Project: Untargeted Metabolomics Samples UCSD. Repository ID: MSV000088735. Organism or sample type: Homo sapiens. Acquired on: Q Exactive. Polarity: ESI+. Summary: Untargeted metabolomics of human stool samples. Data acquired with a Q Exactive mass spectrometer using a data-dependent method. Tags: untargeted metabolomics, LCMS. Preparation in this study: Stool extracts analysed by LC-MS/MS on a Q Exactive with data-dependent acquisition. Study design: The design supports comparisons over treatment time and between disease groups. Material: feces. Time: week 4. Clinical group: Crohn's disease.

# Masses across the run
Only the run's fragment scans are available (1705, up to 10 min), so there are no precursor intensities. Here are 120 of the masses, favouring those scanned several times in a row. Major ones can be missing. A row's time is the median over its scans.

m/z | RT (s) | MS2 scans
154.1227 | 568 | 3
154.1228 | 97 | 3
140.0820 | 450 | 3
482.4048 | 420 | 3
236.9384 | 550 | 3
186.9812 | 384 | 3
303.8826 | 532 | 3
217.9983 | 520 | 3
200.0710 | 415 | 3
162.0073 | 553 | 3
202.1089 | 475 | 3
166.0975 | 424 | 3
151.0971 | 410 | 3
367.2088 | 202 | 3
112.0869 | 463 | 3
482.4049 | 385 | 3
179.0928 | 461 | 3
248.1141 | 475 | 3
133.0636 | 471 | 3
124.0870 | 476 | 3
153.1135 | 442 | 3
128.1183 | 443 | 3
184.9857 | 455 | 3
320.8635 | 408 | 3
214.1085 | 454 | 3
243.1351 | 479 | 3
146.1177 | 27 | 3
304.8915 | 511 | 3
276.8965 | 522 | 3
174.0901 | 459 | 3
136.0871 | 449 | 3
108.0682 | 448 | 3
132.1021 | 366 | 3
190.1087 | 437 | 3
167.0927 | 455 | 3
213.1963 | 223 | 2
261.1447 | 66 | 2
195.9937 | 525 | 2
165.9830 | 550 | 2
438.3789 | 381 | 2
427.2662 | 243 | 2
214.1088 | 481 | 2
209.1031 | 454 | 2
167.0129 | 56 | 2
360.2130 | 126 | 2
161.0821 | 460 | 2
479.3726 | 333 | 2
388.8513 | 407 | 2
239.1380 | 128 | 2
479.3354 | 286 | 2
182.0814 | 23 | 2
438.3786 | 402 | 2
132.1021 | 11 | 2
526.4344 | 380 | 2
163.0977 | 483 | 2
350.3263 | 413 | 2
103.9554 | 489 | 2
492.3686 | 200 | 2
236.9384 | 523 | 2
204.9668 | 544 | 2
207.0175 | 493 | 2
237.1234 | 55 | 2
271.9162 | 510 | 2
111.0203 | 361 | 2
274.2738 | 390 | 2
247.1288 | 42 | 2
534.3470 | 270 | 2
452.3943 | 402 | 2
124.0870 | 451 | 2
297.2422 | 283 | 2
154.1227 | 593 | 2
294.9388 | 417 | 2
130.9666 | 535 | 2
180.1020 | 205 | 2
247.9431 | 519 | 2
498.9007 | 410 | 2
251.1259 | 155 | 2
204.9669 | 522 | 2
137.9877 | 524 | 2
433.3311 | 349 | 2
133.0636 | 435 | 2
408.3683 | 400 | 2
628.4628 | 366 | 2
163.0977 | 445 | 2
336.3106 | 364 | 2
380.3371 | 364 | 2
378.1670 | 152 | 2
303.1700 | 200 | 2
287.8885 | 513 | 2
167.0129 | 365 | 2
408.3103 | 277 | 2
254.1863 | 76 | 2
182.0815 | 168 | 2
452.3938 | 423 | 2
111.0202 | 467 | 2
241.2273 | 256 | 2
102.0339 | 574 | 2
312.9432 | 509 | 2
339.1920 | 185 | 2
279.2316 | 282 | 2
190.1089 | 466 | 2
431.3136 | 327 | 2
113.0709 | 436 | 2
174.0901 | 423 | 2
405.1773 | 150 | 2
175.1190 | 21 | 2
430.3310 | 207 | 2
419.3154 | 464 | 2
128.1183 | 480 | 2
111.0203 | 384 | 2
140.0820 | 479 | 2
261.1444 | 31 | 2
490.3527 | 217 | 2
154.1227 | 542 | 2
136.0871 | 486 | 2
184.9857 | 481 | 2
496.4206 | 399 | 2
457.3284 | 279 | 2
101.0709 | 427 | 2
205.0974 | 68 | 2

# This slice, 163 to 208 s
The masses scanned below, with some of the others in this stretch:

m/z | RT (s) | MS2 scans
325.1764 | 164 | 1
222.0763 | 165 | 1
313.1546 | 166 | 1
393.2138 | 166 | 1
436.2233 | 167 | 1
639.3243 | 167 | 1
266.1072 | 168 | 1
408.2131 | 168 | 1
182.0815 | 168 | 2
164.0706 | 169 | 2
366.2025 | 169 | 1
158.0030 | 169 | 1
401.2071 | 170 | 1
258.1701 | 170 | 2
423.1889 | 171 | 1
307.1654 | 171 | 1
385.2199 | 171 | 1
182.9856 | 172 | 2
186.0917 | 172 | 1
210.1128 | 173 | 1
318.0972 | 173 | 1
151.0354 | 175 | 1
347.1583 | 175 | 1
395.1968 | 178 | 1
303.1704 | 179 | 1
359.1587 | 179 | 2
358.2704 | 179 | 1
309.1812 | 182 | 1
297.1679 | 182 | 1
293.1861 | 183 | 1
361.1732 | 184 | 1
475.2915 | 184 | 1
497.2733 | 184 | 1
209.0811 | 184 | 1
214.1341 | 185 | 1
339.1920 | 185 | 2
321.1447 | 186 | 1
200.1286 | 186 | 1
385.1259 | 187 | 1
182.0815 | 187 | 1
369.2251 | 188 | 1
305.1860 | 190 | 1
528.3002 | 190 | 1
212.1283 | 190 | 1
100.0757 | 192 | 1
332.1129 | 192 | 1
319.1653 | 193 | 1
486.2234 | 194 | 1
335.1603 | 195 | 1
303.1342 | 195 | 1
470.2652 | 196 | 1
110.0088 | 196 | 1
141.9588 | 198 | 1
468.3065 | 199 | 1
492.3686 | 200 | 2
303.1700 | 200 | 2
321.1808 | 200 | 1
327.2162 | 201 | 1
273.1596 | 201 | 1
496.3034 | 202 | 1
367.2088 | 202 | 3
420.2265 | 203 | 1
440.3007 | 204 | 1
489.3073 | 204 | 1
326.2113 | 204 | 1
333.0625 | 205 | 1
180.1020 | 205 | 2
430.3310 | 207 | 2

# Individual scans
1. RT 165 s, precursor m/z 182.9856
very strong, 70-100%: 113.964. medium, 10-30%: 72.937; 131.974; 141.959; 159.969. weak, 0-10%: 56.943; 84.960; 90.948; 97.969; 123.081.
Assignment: Reads as inorganic or metal-containing ion. Confidence 0.80.

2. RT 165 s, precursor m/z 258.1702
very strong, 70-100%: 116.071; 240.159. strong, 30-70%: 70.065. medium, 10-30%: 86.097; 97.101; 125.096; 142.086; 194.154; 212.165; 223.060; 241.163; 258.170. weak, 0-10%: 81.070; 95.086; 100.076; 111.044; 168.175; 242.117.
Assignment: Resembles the [M+H]+ spectrum of 3-hydroxynonanoyl proline (CCCCCCC(O)CC(=O)N1CCCC1C(=O)O, m/z 272.1856); the precursor differs by -CH2. (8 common, 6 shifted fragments) So [M+H]+ of C13H23NO4. Treat the relationship as a lead only.
Fragment ions: 70.065 C4H8N+ | 81.070 C6H9+ | 95.086 C7H11+ | 97.101 C7H13+ | 116.071 C5H10NO2+ | 125.096 C8H13O+ | 194.154 C12H20NO+ loss of CH2O2 + H2O | 212.165 C12H22NO2+ loss of CH2O2 | 240.159 C13H22NO3+ loss of H2O | 258.170 C13H24NO4+ precursor

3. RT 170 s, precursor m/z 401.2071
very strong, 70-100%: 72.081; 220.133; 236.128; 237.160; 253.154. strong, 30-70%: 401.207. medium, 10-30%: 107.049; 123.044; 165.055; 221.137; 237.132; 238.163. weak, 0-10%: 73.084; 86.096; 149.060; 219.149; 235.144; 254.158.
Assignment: Likely formula C22H28N2O5 ([M+H]+, ion C22H29N2O5+). Confidence 0.98.
Structure candidates for C22H28N2O5 [M+H]+, most likely first: O=C(CCc1ccc(O)cc1)NCCCCNC(=O)CCc1ccc(O)c(O)c1 (in silico), p=0.21 | none of these, p=0.79
Fragment ions: 72.081 C4H10N+ | 86.096 C5H12N+ | 107.049 C7H7O+ | 123.044 C7H7O2+ | 149.060 C9H9O2+ | 165.055 C9H9O3+ | 219.149 C13H19N2O+ | 220.133 C13H18NO2+ | 235.144 C13H19N2O2+ | 236.128 C13H18NO3+ | 237.160 C13H21N2O2+ | 253.154 C13H21N2O3+ | 401.207 C22H29N2O5+ precursor

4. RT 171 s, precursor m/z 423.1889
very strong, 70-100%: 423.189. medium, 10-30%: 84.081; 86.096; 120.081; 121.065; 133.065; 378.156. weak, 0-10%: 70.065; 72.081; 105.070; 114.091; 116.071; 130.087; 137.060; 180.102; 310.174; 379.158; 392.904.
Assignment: Elutes with scan 3, and the two masses fit one molecule, C22H28N2O5, as [M+H]+ there and [M+Na]+ here. That would make the ion C22H28N2NaO5+.
Fragment ions: 70.065 C4H8N+ | 72.081 C4H10N+ | 84.081 C5H10N+ | 86.096 C5H12N+ | 105.070 C8H9+ | 114.091 C6H12NO+ | 116.071 C5H10NO2+ | 120.081 C8H10N+ | 121.065 C8H9O+ | 130.087 C6H12NO2+ | 133.065 C9H9O+ | 137.060 C8H9O2+ | 180.102 C10H14NO2+ | 378.156 C20H23N2NaO4+• | 423.189 C22H28N2NaO5+ precursor

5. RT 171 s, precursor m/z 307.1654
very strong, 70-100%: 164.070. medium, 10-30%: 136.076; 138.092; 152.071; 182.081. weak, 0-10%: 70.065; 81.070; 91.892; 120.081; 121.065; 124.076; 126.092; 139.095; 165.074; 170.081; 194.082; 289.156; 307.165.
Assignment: Composition C16H23N2O4+; not identified further. Confidence 0.99.
Fragment ions: 70.065 C4H8N+ | 81.070 C6H9+ | 120.081 C8H10N+ | 121.065 C8H9O+ | 124.076 C7H10NO+ | 126.092 C7H12NO+ | 136.076 C8H10NO+ | 138.092 C8H12NO+ | 152.071 C8H10NO2+ | 164.070 C9H10NO2+ | 170.081 C8H12NO3+ | 182.081 C9H12NO3+ | 194.082 C10H12NO3+ | 289.156 C16H21N2O3+ loss of H2O | 307.165 C16H23N2O4+ precursor

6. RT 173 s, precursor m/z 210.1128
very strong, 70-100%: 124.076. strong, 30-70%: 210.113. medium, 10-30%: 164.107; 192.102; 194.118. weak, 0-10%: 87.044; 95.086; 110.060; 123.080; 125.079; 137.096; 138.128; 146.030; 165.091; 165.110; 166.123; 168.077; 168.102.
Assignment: Composition C11H16NO3+; not identified further. Confidence 0.99.
Fragment ions: 87.044 C4H7O2+ | 95.086 C7H11+ | 110.060 C6H8NO+ | 123.080 C8H11O+ loss of C3H5NO2 | 124.076 C7H10NO+ loss of C4H6O2 | 137.096 C9H13O+ loss of C2H3NO2 | 138.128 C9H16N+ loss of C2O3 | 164.107 C10H14NO+ loss of CH2O2 | 165.091 C10H13O2+ loss of CH3NO | 166.123 C10H16NO+ loss of CO2 | 168.102 C9H14NO2+ loss of C2H2O | 192.102 C11H14NO2+ loss of H2O | 210.113 C11H16NO3+ precursor

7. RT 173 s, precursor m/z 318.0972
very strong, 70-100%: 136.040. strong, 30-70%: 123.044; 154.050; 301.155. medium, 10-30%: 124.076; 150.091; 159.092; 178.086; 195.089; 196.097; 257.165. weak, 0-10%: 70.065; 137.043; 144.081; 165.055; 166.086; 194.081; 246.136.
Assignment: Likely formula C16H15NO6 ([M+H]+, ion C16H16NO6+). Confidence 0.94.
Fragment ions: 70.065 C4H8N+ | 123.044 C7H7O2+ | 124.076 C7H10NO+ | 136.040 C7H6NO2+ | 144.081 C10H10N+ | 150.091 C9H12NO+ | 154.050 C7H8NO3+ | 165.055 C9H9O3+ | 166.086 C9H12NO2+ | 178.086 C10H12NO2+ | 194.081 C10H12NO3+ | 195.089 C10H13NO3+•

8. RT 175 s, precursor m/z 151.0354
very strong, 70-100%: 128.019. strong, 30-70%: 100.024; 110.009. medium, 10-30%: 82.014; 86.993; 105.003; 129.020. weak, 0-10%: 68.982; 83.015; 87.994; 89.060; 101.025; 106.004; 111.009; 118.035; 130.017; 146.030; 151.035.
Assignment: Reads as magnesium adduct ion (MgC5H7N2O2+). Confidence 0.79.

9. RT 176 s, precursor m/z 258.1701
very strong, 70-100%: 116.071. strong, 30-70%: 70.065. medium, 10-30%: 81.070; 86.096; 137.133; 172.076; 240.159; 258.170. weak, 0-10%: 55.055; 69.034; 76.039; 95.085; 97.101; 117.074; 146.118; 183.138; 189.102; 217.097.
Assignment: Likely formula C13H23NO4 ([M+H]+, ion C13H24NO4+). Confidence 0.91.
Structure candidates for C13H23NO4 [M+H]+, most likely first: CCCCCC(O)CC(=O)N1CCCC1C(=O)O (in silico), p=0.15 | none of these, p=0.85
Fragment ions: 55.055 C4H7+ | 69.034 C4H5O+ | 70.065 C4H8N+ | 81.070 C6H9+ | 86.096 C5H12N+ | 95.085 C7H11+ | 97.101 C7H13+ | 116.071 C5H10NO2+ | 137.133 C10H17+ | 183.138 C11H19O2+ loss of C2H5NO2 | 240.159 C13H22NO3+ loss of H2O | 258.170 C13H24NO4+ precursor

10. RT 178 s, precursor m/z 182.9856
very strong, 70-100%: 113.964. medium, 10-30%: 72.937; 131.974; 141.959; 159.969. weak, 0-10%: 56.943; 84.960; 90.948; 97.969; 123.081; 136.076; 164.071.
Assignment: Reads as inorganic or metal-containing ion. Confidence 0.80.

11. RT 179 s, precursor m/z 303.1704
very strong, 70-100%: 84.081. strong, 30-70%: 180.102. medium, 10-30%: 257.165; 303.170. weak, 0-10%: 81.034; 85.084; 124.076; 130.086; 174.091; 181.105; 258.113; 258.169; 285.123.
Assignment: Composition C17H23N2O3+; not identified further. Confidence 0.98.
Fragment ions: 81.034 C5H5O+ | 84.081 C5H10N+ | 124.076 C7H10NO+ | 174.091 C11H12NO+ | 180.102 C10H14NO2+ | 257.165 C16H21N2O+ loss of CH2O2 | 258.113 C15H16NO3+ loss of C2H7N | 303.170 C17H23N2O3+ precursor

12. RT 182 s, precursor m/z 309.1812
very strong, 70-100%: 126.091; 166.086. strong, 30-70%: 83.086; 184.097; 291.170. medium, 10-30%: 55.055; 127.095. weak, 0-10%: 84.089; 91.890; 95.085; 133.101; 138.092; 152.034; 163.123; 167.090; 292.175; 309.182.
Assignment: C16H25N2O4+ fits the precursor's mass; [M+H]+ of C16H24N2O4. Structure not assigned.
Fragment ions: 55.055 C4H7+ | 83.086 C6H11+ | 95.085 C7H11+ | 126.091 C7H12NO+ | 138.092 C8H12NO+ | 166.086 C9H12NO2+ | 184.097 C9H14NO3+ | 291.170 C16H23N2O3+ loss of H2O | 309.182 C16H25N2O4+ precursor

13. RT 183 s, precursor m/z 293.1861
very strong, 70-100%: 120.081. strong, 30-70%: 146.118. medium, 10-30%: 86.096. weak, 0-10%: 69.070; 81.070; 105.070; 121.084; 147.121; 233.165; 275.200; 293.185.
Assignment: Likely formula C16H24N2O3 ([M+H]+, ion C16H25N2O3+). Confidence 0.96. Class: Carboxylic acids and derivatives.
Structure candidates for C16H24N2O3 [M+H]+, most likely first: COC(=O)C(CC(C)C)NC(=O)C(N)Cc1ccccc1, p=0.46 | COC(=O)C(Cc1ccccc1)NC(=O)C(N)CC(C)C, p=0.07 | CCC(C)C(NC(=O)C(N)Cc1ccccc1)C(=O)OC (in silico), p=0.03 | none of these, p=0.44
Fragment ions: 86.096 C5H12N+ | 120.081 C8H10N+ | 146.118 C7H16NO2+ | 233.165 C14H21N2O+ loss of C2H4O2 | 293.185 C16H25N2O3+ precursor

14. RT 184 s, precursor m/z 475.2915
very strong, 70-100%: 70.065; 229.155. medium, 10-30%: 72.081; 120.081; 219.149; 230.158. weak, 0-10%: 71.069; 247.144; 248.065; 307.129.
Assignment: Composition C25H39N4O5+; not identified further. Confidence 1.00.
Fragment ions: 70.065 C4H8N+ | 72.081 C4H10N+ | 120.081 C8H10N+ | 219.149 C13H19N2O+ | 229.155 C11H21N2O3+

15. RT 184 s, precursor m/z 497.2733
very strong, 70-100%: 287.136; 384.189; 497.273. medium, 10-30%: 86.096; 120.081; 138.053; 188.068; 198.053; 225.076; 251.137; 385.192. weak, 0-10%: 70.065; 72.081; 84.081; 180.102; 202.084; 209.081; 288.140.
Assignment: Likely formula C25H38N4O5 ([M+Na]+, ion C25H38N4NaO5+). Confidence 0.98.
Structure candidates for C25H38N4O5 [M+Na]+, most likely first: CCC(C)C(NC(=O)C1CCCN1C(=O)C(Cc1ccccc1)NC(=O)C(N)C(C)C)C(=O)O (in silico), p=0.07 | CC(C)CC(NC(=O)C1CCCN1C(=O)C(Cc1ccccc1)NC(=O)C(N)C(C)C)C(=O)O (in silico), p=0.06 | none of these, p=0.87
Fragment ions: 70.065 C4H8N+ | 72.081 C4H10N+ | 84.081 C5H10N+ | 86.096 C5H12N+ | 120.081 C8H10N+ | 138.053 C5H9NNaO2+ | 180.102 C10H14NO2+ | 188.068 C9H11NNaO2+ | 198.053 C10H9NNaO2+ | 202.084 C10H13NNaO2+ | 209.081 C11H13O4+ | 251.137 C11H20N2NaO3+ | 287.136 C14H20N2NaO3+ | 384.189 C19H27N3NaO4+ | 497.273 C25H38N4NaO5+ precursor

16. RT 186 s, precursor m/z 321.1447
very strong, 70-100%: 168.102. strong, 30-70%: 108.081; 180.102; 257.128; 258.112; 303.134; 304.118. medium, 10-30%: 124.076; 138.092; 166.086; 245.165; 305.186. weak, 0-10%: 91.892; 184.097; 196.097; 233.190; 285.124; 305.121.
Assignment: Composition C16H21N2O5+; not identified further. Confidence 0.97.
Fragment ions: 108.081 C7H10N+ | 124.076 C7H10NO+ | 138.092 C8H12NO+ | 166.086 C9H12NO2+ | 168.102 C9H14NO2+ | 180.102 C10H14NO2+ | 184.097 C9H14NO3+ | 196.097 C10H14NO3+ | 257.128 C15H17N2O2+ loss of CH2O2 + H2O | 258.112 C15H16NO3+ loss of CH5NO2 | 285.124 C16H17N2O3+ loss of 2 H2O | 303.134 C16H19N2O4+ loss of H2O | 304.118 C16H18NO5+ loss of NH3

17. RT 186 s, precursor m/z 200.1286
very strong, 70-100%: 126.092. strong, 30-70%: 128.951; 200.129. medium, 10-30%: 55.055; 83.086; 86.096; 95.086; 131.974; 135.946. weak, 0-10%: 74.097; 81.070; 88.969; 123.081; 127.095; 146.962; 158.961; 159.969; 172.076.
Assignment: Composition C10H18NO3+; not identified further. Confidence 0.97.
Fragment ions: 55.055 C4H7+ | 74.097 C4H12N+ | 81.070 C6H9+ | 83.086 C6H11+ | 86.096 C5H12N+ | 95.086 C7H11+ | 123.081 C8H11O+ loss of C2H7NO2 | 126.092 C7H12NO+ loss of C3H6O2 | 200.129 C10H18NO3+ precursor

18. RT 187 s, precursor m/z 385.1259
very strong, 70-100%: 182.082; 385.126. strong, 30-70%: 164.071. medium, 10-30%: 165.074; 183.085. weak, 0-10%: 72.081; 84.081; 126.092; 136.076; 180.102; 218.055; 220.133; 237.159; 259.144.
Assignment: Composition C19H22NaO7+; not identified further. Another ion of the same compound would help confirm this. Much of the strong signal is not assigned to this ion.

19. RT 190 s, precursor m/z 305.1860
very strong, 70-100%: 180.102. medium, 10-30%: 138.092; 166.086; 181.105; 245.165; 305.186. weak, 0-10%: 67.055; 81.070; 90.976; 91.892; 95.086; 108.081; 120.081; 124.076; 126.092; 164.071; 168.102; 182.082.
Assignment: Composition C17H25N2O3+; not identified further. Confidence 0.98.
Fragment ions: 95.086 C7H11+ | 108.081 C7H10N+ | 124.076 C7H10NO+ | 138.092 C8H12NO+ | 164.071 C9H10NO2+ | 166.086 C9H12NO2+ | 168.102 C9H14NO2+ | 180.102 C10H14NO2+ | 245.165 C15H21N2O+ loss of C2H4O2 | 305.186 C17H25N2O3+ precursor

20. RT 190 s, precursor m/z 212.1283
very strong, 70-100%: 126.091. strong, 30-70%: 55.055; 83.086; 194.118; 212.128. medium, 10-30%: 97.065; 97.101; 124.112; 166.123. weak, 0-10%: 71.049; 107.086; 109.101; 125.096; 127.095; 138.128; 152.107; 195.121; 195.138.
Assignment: Composition C11H18NO3+; not identified further. Confidence 1.00.
Fragment ions: 55.055 C4H7+ | 71.049 C4H7O+ | 83.086 C6H11+ | 97.065 C6H9O+ | 97.101 C7H13+ | 107.086 C8H11+ | 109.101 C8H13+ | 124.112 C8H14N+ loss of C3H4O3 | 125.096 C8H13O+ loss of C3H5NO2 | 126.091 C7H12NO+ loss of C4H6O2 | 138.128 C9H16N+ loss of C2H2O3 | 152.107 C9H14NO+ loss of C2H4O2 | 166.123 C10H16NO+ loss of CH2O2 | 194.118 C11H16NO2+ loss of H2O | 212.128 C11H18NO3+ precursor

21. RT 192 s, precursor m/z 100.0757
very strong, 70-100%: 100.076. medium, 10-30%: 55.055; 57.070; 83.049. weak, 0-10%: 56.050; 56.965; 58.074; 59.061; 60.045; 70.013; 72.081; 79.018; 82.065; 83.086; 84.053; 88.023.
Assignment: Composition C5H10NO+; not identified further. Confidence 1.00.
Fragment ions: 55.055 C4H7+ loss of CH3NO | 56.050 C3H6N+ loss of C2H4O | 57.070 C4H9+ loss of HNCO | 60.045 C2H6NO+ loss of C3H4 | 72.081 C4H10N+ loss of CO | 82.065 C5H8N+ loss of H2O | 83.049 C5H7O+ loss of NH3 | 100.076 C5H10NO+ precursor

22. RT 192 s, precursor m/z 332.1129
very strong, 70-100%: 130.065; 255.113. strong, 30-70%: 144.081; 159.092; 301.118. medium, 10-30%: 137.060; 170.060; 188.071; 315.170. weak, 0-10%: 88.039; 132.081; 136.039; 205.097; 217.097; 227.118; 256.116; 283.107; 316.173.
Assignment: Best ion formula, uncertain: C17H18NO6+. Another ion of the same compound would help confirm this.

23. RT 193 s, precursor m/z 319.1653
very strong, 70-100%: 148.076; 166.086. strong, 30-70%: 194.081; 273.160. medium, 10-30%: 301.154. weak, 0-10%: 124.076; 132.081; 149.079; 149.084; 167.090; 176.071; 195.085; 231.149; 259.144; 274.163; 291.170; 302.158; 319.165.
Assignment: Likely formula C17H22N2O4 ([M+H]+, ion C17H23N2O4+). Confidence 0.96.
Fragment ions: 124.076 C7H10NO+ | 148.076 C9H10NO+ | 166.086 C9H12NO2+ | 194.081 C10H12NO3+ | 273.160 C16H21N2O2+ loss of CH2O2 | 301.154 C17H21N2O3+ loss of H2O | 319.165 C17H23N2O4+ precursor

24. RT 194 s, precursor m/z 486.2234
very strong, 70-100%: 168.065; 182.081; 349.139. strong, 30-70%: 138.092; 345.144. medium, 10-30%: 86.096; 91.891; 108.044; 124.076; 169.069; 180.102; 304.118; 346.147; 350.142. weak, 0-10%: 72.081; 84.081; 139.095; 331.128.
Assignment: By mass alone: 168.065 C8H10NO3+, 138.092 C8H12NO+, 124.076 C7H10NO+, 108.044 C6H6NO+, 86.096 C5H12N+, 84.081 C5H10N+, 72.081 C4H10N+. Tentative formulas, best first: C25H32N3O7+ 0.45. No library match.

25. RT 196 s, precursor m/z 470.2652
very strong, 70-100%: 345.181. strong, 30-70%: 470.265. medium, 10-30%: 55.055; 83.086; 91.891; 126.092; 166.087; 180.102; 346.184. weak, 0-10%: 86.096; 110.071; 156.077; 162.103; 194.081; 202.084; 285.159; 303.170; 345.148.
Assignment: Best ion formula, uncertain: C26H36N3O5+. Possibly formed in the source. Confidence 0.88.
Fragment ions: 55.055 C4H7+ | 83.086 C6H11+ | 86.096 C5H12N+ | 110.071 C5H8N3+ | 126.092 C7H12NO+ | 156.077 C6H10N3O2+ | 162.103 C9H12N3+ | 166.087 C9H12NO2+ | 180.102 C10H14NO2+ | 194.081 C10H12NO3+ | 285.159 C17H21N2O2+ | 303.170 C17H23N2O3+ | 345.148 C23H21O3+ | 345.181 C19H25N2O4+ | 470.265 C26H36N3O5+ precursor

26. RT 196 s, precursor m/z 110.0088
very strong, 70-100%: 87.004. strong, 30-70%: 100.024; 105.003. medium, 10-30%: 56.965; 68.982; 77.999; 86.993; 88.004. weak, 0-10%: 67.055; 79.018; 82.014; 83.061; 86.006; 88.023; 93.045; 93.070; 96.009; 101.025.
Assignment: Reads as magnesium adduct ion (MgC3H4NO2+). Confidence 0.94.

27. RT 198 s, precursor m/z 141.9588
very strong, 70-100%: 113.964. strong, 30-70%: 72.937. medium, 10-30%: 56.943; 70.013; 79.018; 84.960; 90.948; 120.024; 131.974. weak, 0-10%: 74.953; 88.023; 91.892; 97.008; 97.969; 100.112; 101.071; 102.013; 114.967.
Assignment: Reads as inorganic or metal-containing ion. Confidence 0.80.

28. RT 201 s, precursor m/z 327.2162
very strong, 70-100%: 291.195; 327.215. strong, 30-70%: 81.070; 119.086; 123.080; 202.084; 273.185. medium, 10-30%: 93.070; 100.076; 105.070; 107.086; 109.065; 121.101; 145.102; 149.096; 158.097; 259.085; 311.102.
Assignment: Losses from the precursor: 2 H2O to 291.195, 3 H2O to 273.185. By mass alone: 158.097 C11H12N+, 149.096 C10H13O+, 145.102 C11H13+, 123.080 C8H11O+, 121.101 C9H13+, 119.086 C9H11+, 109.065 C7H9O+, 107.086 C8H11+, 105.070 C8H9+, 100.076 C5H10NO+, 93.070 C7H9+, 81.070 C6H9+. Formula: undetermined. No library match.

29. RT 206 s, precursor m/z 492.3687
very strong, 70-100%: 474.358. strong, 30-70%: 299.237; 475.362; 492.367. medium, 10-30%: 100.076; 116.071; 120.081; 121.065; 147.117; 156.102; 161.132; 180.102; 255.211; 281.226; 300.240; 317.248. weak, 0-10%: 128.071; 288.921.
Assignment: Composition C29H50NO5+; not identified further. Confidence 0.96.
Fragment ions: 100.076 C5H10NO+ | 116.071 C5H10NO2+ | 120.081 C8H10N+ | 121.065 C8H9O+ | 128.071 C6H10NO2+ | 147.117 C11H15+ | 156.102 C8H14NO2+ | 161.132 C12H17+ | 180.102 C10H14NO2+ | 255.211 C19H27+ | 299.237 C21H31O+ | 317.248 C21H33O2+ | 474.358 C29H48NO4+ loss of H2O | 492.367 C29H50NO5+ precursor

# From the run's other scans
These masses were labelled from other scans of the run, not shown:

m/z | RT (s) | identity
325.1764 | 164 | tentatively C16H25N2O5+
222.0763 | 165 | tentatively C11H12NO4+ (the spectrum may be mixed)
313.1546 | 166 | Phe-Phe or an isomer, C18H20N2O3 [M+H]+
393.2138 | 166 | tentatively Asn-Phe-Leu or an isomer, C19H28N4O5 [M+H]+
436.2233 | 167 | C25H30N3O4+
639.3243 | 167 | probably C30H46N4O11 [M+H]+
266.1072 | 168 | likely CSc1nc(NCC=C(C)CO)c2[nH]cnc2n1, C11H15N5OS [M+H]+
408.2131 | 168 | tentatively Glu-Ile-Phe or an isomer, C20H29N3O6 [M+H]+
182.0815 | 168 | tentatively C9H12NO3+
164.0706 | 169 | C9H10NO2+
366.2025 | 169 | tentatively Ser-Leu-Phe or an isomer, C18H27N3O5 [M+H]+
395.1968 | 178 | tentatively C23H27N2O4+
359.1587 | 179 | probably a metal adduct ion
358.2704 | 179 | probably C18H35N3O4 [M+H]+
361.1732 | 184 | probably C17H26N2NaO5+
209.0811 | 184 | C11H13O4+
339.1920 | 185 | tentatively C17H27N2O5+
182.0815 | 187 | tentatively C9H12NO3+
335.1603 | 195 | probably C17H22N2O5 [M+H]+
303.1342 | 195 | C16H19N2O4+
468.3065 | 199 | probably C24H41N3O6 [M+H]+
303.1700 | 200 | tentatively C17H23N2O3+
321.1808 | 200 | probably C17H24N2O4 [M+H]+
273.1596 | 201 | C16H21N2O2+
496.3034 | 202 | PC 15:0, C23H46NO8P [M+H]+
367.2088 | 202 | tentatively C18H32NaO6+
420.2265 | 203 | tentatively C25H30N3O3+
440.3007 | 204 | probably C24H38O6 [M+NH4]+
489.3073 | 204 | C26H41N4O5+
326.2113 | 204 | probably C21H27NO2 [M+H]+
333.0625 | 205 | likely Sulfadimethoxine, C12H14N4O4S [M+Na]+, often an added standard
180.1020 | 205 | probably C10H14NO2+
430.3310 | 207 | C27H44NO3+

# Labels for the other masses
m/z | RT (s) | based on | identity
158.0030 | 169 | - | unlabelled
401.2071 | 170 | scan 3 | probably C22H28N2O5 [M+H]+
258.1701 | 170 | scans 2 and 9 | probably C13H23NO4 [M+H]+
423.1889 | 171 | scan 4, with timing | probably [M+Na]+ of the molecule that gives 401.2071 (C22H28N2O5)
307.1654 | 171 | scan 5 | C16H23N2O4+
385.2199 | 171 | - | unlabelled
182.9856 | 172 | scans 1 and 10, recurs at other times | probably an inorganic or metal-containing ion (perhaps background, or a peak's tail)
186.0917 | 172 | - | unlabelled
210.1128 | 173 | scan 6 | C11H16NO3+
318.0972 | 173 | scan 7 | probably C16H15NO6 [M+H]+
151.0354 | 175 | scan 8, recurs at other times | probably a magnesium adduct ion (perhaps background, or a peak's tail)
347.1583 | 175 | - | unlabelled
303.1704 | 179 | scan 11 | C17H23N2O3+
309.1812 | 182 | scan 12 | probably C16H24N2O4 [M+H]+
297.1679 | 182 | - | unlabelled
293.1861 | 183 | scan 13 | probably C16H24N2O3 [M+H]+
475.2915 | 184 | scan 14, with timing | probably [M+H]+ of the molecule that gives 497.2733 (C25H38N4O5)
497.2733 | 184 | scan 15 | probably C25H38N4O5 [M+Na]+
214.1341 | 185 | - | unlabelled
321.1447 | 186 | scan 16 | C16H21N2O5+
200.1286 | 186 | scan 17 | C10H18NO3+
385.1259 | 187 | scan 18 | probably C19H22NaO7+ (the spectrum may be mixed)
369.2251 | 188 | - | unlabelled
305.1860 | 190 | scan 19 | C17H25N2O3+
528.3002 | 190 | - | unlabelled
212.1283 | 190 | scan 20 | C11H18NO3+
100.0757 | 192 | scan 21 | C5H10NO+
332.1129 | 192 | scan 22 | tentatively C17H18NO6+
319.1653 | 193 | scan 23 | probably C17H22N2O4 [M+H]+
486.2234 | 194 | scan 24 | unlabelled
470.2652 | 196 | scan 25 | tentatively C26H36N3O5+
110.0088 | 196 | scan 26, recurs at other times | probably a magnesium adduct ion (perhaps background, or a peak's tail)
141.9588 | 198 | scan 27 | probably an inorganic or metal-containing ion
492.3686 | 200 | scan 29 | C29H50NO5+
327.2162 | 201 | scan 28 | unlabelled

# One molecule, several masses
- At 170 s, 2 masses probably come from one molecule, C22H28N2O5: 401.2071 [M+H]+ and 423.1889 [M+Na]+.
- At 184 s, 2 masses probably come from one molecule, C25H38N4O5: 497.2733 [M+Na]+ and 475.2915 [M+H]+.